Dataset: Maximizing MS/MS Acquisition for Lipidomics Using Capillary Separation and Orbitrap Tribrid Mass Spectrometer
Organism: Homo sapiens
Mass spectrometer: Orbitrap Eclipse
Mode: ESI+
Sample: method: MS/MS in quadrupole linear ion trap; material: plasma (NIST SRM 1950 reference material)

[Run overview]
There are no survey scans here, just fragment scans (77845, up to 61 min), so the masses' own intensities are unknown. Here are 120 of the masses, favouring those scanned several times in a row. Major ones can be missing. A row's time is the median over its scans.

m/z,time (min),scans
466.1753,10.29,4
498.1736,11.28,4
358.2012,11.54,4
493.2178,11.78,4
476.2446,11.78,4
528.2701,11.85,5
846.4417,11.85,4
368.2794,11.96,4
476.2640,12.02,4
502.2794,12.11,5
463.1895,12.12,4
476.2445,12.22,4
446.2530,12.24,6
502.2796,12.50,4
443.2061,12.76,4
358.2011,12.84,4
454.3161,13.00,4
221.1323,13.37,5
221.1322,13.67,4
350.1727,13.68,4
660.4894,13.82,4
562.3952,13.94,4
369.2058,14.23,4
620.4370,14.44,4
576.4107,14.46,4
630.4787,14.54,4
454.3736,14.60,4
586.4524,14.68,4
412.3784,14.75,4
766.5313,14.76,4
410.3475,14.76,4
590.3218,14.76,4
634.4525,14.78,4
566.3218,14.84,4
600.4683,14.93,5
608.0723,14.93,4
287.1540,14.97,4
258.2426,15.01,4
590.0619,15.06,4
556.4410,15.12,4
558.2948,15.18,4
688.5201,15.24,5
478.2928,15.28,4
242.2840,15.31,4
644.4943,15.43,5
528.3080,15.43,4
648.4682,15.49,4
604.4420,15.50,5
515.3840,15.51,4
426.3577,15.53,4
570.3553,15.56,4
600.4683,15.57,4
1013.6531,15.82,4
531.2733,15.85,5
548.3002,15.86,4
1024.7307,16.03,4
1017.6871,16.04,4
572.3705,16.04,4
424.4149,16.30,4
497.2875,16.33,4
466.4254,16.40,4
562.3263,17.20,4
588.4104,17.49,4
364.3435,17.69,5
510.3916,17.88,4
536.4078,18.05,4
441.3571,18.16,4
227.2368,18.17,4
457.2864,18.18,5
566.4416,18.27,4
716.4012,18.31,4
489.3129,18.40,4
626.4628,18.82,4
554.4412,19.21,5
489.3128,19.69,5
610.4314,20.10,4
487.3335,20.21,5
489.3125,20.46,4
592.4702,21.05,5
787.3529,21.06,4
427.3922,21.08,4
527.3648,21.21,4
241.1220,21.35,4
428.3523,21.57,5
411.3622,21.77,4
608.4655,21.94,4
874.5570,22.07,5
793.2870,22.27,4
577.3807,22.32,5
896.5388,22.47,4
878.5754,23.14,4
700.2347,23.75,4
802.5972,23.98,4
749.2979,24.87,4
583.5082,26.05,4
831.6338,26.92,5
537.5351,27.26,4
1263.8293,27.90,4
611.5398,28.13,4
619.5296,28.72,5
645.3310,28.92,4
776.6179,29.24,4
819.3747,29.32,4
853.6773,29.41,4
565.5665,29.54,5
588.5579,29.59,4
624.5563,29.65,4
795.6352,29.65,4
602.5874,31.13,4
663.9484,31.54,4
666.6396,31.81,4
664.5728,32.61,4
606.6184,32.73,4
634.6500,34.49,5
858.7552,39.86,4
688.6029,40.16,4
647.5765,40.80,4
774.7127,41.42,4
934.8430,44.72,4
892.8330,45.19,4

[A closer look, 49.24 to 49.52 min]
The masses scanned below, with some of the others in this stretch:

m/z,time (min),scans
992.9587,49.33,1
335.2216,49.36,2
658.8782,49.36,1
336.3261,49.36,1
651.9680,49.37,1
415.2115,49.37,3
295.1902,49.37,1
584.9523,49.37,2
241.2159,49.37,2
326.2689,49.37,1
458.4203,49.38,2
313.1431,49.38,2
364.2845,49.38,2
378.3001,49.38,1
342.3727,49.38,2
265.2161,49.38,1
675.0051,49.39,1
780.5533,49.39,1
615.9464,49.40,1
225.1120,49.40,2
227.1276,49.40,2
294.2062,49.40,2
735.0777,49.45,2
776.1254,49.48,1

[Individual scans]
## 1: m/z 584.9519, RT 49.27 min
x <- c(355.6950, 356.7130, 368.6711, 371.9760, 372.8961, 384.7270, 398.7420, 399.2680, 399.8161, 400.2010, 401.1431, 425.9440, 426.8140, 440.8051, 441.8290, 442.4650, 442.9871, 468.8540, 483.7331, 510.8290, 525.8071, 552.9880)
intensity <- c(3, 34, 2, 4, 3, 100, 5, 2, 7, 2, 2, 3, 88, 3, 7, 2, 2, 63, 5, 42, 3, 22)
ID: Likely inorganic or metal-containing ion.

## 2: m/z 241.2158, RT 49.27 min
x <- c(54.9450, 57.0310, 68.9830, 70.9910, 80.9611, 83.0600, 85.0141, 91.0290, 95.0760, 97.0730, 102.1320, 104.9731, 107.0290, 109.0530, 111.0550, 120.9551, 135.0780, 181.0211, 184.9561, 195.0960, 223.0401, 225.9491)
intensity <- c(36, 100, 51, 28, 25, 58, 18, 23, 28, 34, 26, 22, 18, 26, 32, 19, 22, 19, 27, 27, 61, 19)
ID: Unknown.

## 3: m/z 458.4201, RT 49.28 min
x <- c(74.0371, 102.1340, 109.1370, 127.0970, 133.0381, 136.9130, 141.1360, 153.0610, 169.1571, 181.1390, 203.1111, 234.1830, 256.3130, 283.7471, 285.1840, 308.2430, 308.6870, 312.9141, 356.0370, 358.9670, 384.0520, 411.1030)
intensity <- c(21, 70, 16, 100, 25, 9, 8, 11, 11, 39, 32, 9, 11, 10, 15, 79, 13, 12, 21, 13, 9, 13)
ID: Tentative composition C27H56NO4+. A better scan would help confirm this. Much of the strong signal is not assigned to this ion.

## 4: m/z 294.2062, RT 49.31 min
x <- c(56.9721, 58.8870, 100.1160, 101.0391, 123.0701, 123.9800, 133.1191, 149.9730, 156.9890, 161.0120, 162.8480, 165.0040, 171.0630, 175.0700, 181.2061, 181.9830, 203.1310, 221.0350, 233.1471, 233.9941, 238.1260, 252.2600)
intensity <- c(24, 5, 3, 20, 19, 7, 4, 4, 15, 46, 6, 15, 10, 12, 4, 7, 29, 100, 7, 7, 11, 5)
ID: Tentative composition C17H28NO3+. Much of the strong signal is not assigned to this ion.

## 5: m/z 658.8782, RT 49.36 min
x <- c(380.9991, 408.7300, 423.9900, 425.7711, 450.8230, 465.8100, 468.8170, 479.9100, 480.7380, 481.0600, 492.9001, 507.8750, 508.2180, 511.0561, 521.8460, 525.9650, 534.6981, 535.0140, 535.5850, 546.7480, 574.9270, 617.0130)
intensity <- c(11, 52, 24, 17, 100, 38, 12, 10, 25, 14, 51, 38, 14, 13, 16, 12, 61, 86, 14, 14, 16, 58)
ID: Likely inorganic or metal-containing ion.

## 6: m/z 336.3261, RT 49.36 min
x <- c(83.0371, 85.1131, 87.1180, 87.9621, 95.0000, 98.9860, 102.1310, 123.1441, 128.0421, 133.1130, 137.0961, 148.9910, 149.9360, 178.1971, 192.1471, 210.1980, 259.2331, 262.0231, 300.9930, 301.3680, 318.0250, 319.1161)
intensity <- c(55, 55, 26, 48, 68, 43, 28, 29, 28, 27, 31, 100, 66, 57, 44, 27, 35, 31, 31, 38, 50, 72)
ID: No annotation.

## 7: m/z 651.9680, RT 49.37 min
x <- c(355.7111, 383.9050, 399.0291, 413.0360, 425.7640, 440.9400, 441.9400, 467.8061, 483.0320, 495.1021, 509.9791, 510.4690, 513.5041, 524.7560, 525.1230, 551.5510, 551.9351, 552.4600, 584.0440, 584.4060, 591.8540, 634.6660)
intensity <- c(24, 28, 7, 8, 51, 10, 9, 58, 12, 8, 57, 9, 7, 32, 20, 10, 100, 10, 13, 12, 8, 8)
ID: Likely inorganic or metal-containing ion.

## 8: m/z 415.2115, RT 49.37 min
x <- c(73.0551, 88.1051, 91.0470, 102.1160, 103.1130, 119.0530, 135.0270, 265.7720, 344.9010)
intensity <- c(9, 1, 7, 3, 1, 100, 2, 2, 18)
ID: Tentative composition C24H31O6+. A better scan would help confirm this. Much of the strong signal is not assigned to this ion.

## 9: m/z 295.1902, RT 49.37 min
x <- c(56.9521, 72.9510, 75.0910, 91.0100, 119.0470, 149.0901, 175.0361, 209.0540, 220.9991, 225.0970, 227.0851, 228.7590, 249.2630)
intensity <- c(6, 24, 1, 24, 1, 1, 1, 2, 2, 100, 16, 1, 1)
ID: Likely siloxane background ion. A better scan would help confirm this.

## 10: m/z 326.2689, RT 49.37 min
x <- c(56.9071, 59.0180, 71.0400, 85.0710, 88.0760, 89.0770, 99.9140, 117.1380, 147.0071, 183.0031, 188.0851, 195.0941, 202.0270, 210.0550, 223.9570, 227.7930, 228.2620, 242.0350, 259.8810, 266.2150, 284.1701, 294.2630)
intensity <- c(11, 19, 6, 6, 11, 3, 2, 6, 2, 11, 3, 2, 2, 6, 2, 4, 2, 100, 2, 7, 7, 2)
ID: Tentative composition C19H36NO3+. Much of the strong signal is not assigned to this ion.

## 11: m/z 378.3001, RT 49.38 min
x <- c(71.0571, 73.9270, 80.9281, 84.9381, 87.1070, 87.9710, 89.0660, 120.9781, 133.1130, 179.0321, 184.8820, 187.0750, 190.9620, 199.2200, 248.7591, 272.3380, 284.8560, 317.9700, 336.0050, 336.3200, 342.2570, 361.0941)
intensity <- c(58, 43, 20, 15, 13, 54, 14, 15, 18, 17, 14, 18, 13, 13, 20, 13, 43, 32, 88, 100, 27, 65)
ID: Tentative composition C23H40NO3+.

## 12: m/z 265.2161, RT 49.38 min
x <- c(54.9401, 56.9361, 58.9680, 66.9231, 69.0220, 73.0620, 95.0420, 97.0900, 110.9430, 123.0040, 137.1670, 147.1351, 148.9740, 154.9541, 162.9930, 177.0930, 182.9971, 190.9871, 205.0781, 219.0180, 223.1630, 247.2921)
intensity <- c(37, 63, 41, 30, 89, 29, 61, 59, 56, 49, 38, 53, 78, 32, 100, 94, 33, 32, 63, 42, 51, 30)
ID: No confident match or formula.

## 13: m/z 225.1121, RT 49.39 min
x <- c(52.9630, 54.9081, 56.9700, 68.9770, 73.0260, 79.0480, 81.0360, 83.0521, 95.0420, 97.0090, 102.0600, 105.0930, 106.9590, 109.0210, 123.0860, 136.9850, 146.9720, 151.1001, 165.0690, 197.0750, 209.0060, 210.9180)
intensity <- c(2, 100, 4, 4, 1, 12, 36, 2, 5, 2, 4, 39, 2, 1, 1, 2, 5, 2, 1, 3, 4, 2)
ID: The ion is C12H17O4+. A better scan would help confirm this. Much of the strong signal is not assigned to this ion.

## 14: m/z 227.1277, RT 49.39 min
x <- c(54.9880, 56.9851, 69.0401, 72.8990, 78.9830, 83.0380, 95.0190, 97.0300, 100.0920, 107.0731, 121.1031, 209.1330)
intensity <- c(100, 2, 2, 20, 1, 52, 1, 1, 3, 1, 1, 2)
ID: The ion is C12H19O4+. A better scan would help confirm this. Much of the strong signal is not assigned to this ion.

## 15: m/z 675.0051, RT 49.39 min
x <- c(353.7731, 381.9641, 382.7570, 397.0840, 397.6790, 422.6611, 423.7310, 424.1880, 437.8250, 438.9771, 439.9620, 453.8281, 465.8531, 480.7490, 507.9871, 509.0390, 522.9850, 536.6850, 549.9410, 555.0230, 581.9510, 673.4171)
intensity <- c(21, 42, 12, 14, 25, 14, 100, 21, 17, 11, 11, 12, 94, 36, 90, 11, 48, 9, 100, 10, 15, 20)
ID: Likely inorganic or metal-containing ion.

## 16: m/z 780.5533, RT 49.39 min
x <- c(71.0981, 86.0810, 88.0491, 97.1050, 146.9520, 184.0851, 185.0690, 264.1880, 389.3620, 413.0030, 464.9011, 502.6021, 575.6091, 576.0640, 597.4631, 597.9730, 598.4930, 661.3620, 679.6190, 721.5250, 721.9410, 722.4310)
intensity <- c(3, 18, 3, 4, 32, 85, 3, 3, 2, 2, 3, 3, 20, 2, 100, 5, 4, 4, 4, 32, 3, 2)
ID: Tentative composition C44H79NO8P+.

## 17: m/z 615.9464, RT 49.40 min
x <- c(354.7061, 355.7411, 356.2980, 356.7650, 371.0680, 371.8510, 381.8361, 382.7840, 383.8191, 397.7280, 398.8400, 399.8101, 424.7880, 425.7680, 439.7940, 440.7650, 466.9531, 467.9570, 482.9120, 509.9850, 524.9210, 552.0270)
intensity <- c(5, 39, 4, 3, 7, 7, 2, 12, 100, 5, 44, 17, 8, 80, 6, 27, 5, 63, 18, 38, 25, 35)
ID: Likely inorganic or metal-containing ion.

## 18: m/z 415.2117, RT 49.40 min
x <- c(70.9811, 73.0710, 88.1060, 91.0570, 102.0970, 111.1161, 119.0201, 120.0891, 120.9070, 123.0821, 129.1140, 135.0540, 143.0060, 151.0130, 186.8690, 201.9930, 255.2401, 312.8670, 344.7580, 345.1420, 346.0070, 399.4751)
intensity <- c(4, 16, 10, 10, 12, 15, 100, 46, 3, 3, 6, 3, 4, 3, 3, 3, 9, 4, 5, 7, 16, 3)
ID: Tentative composition C24H31O6+. A better scan would help confirm this. Much of the strong signal is not assigned to this ion.

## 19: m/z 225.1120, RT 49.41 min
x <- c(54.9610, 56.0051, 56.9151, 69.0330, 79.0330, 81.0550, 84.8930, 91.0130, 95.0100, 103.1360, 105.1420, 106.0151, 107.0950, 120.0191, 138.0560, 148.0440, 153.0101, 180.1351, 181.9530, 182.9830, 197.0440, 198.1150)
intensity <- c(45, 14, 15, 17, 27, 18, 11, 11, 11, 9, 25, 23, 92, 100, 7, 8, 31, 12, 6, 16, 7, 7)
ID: The ion is C12H17O4+. A better scan would help confirm this. Much of the strong signal is not assigned to this ion.

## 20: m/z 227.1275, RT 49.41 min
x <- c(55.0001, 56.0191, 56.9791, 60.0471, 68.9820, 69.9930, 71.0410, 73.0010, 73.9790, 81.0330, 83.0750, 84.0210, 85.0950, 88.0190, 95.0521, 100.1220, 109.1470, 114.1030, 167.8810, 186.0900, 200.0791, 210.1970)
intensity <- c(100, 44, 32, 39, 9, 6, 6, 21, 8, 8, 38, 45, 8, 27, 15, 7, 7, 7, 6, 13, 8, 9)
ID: The ion is C12H19O4+. A better scan would help confirm this. Much of the strong signal is not assigned to this ion.

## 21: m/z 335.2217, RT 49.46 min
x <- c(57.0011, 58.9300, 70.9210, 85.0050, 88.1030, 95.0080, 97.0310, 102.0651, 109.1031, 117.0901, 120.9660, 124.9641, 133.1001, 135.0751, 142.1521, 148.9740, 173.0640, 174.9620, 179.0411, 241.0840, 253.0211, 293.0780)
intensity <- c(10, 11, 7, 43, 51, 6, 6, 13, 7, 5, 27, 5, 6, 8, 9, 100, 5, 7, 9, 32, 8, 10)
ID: Tentative composition C20H31O4+. Much of the strong signal is not assigned to this ion.

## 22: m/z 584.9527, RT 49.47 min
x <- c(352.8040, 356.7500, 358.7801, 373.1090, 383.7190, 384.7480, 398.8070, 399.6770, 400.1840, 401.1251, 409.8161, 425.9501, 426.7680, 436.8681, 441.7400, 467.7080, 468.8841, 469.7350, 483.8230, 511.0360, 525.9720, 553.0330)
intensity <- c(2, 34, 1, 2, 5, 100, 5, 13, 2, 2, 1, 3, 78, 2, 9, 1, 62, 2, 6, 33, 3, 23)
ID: Likely inorganic or metal-containing ion.

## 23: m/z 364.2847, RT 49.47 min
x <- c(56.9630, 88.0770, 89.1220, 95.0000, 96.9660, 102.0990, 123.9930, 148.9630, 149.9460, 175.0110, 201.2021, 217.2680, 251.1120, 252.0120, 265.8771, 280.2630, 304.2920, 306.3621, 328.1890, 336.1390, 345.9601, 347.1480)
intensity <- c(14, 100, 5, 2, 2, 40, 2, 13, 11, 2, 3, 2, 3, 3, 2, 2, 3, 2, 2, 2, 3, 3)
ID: Tentative composition C22H38NO3+.

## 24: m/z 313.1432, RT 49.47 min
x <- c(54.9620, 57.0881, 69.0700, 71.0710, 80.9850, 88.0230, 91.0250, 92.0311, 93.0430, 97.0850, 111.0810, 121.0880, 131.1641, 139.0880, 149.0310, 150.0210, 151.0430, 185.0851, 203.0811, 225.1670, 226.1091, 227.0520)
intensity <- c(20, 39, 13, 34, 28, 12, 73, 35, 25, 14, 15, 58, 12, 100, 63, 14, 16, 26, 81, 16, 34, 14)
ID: No annotation.

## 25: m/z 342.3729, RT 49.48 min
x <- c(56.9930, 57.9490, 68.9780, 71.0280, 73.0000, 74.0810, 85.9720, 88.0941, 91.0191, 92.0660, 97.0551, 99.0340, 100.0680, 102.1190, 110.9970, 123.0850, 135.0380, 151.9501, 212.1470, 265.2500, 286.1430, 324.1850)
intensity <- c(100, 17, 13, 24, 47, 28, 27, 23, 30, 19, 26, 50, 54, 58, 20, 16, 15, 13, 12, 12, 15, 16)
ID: No confident match or formula.

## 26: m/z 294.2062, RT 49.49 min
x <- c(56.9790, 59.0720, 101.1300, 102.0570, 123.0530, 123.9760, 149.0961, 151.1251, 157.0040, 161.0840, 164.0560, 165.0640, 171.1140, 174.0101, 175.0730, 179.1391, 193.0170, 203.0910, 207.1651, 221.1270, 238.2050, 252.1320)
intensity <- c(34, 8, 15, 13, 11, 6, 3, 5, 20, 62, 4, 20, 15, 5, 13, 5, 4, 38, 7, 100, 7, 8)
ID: Tentative composition C17H28NO3+. Much of the strong signal is not assigned to this ion.

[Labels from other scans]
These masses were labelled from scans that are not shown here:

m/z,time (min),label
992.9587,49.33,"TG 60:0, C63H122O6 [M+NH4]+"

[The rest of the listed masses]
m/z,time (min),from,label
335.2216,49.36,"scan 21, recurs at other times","tentatively C20H31O4+ (the spectrum may be mixed) (perhaps background, or a peak's tail)"
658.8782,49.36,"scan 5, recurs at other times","probably an inorganic or metal-containing ion (perhaps background, or a peak's tail)"
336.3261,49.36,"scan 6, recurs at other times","unknown (perhaps background, or a peak's tail)"
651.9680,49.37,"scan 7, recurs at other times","probably an inorganic or metal-containing ion (perhaps background, or a peak's tail)"
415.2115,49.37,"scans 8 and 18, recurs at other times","tentatively C24H31O6+ (the spectrum may be mixed) (perhaps background, or a peak's tail)"
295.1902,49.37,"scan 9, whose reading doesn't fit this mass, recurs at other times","unknown (perhaps background, or a peak's tail)"
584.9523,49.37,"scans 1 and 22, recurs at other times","probably an inorganic or metal-containing ion (perhaps background, or a peak's tail)"
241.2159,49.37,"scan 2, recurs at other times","unknown (perhaps background, or a peak's tail)"
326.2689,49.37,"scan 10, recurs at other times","tentatively C19H36NO3+ (the spectrum may be mixed) (perhaps background, or a peak's tail)"
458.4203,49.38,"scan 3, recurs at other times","tentatively C27H56NO4+ (the spectrum may be mixed) (perhaps background, or a peak's tail)"
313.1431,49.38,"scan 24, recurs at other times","unknown (perhaps background, or a peak's tail)"
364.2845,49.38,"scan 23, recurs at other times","tentatively C22H38NO3+ (perhaps background, or a peak's tail)"
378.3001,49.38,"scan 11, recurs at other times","tentatively C23H40NO3+ (perhaps background, or a peak's tail)"
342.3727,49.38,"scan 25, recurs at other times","unknown (perhaps background, or a peak's tail)"
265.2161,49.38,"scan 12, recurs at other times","unknown (perhaps background, or a peak's tail)"
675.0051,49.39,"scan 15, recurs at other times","probably an inorganic or metal-containing ion (perhaps background, or a peak's tail)"
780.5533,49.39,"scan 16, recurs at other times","tentatively C44H79NO8P+ (perhaps background, or a peak's tail)"
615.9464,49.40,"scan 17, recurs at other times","probably an inorganic or metal-containing ion (perhaps background, or a peak's tail)"
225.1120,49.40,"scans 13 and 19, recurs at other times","probably C12H17O4+ (the spectrum may be mixed) (perhaps background, or a peak's tail)"
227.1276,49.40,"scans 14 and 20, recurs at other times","probably C12H19O4+ (the spectrum may be mixed) (perhaps background, or a peak's tail)"
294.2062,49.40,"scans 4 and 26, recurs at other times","tentatively C17H28NO3+ (the spectrum may be mixed) (perhaps background, or a peak's tail)"
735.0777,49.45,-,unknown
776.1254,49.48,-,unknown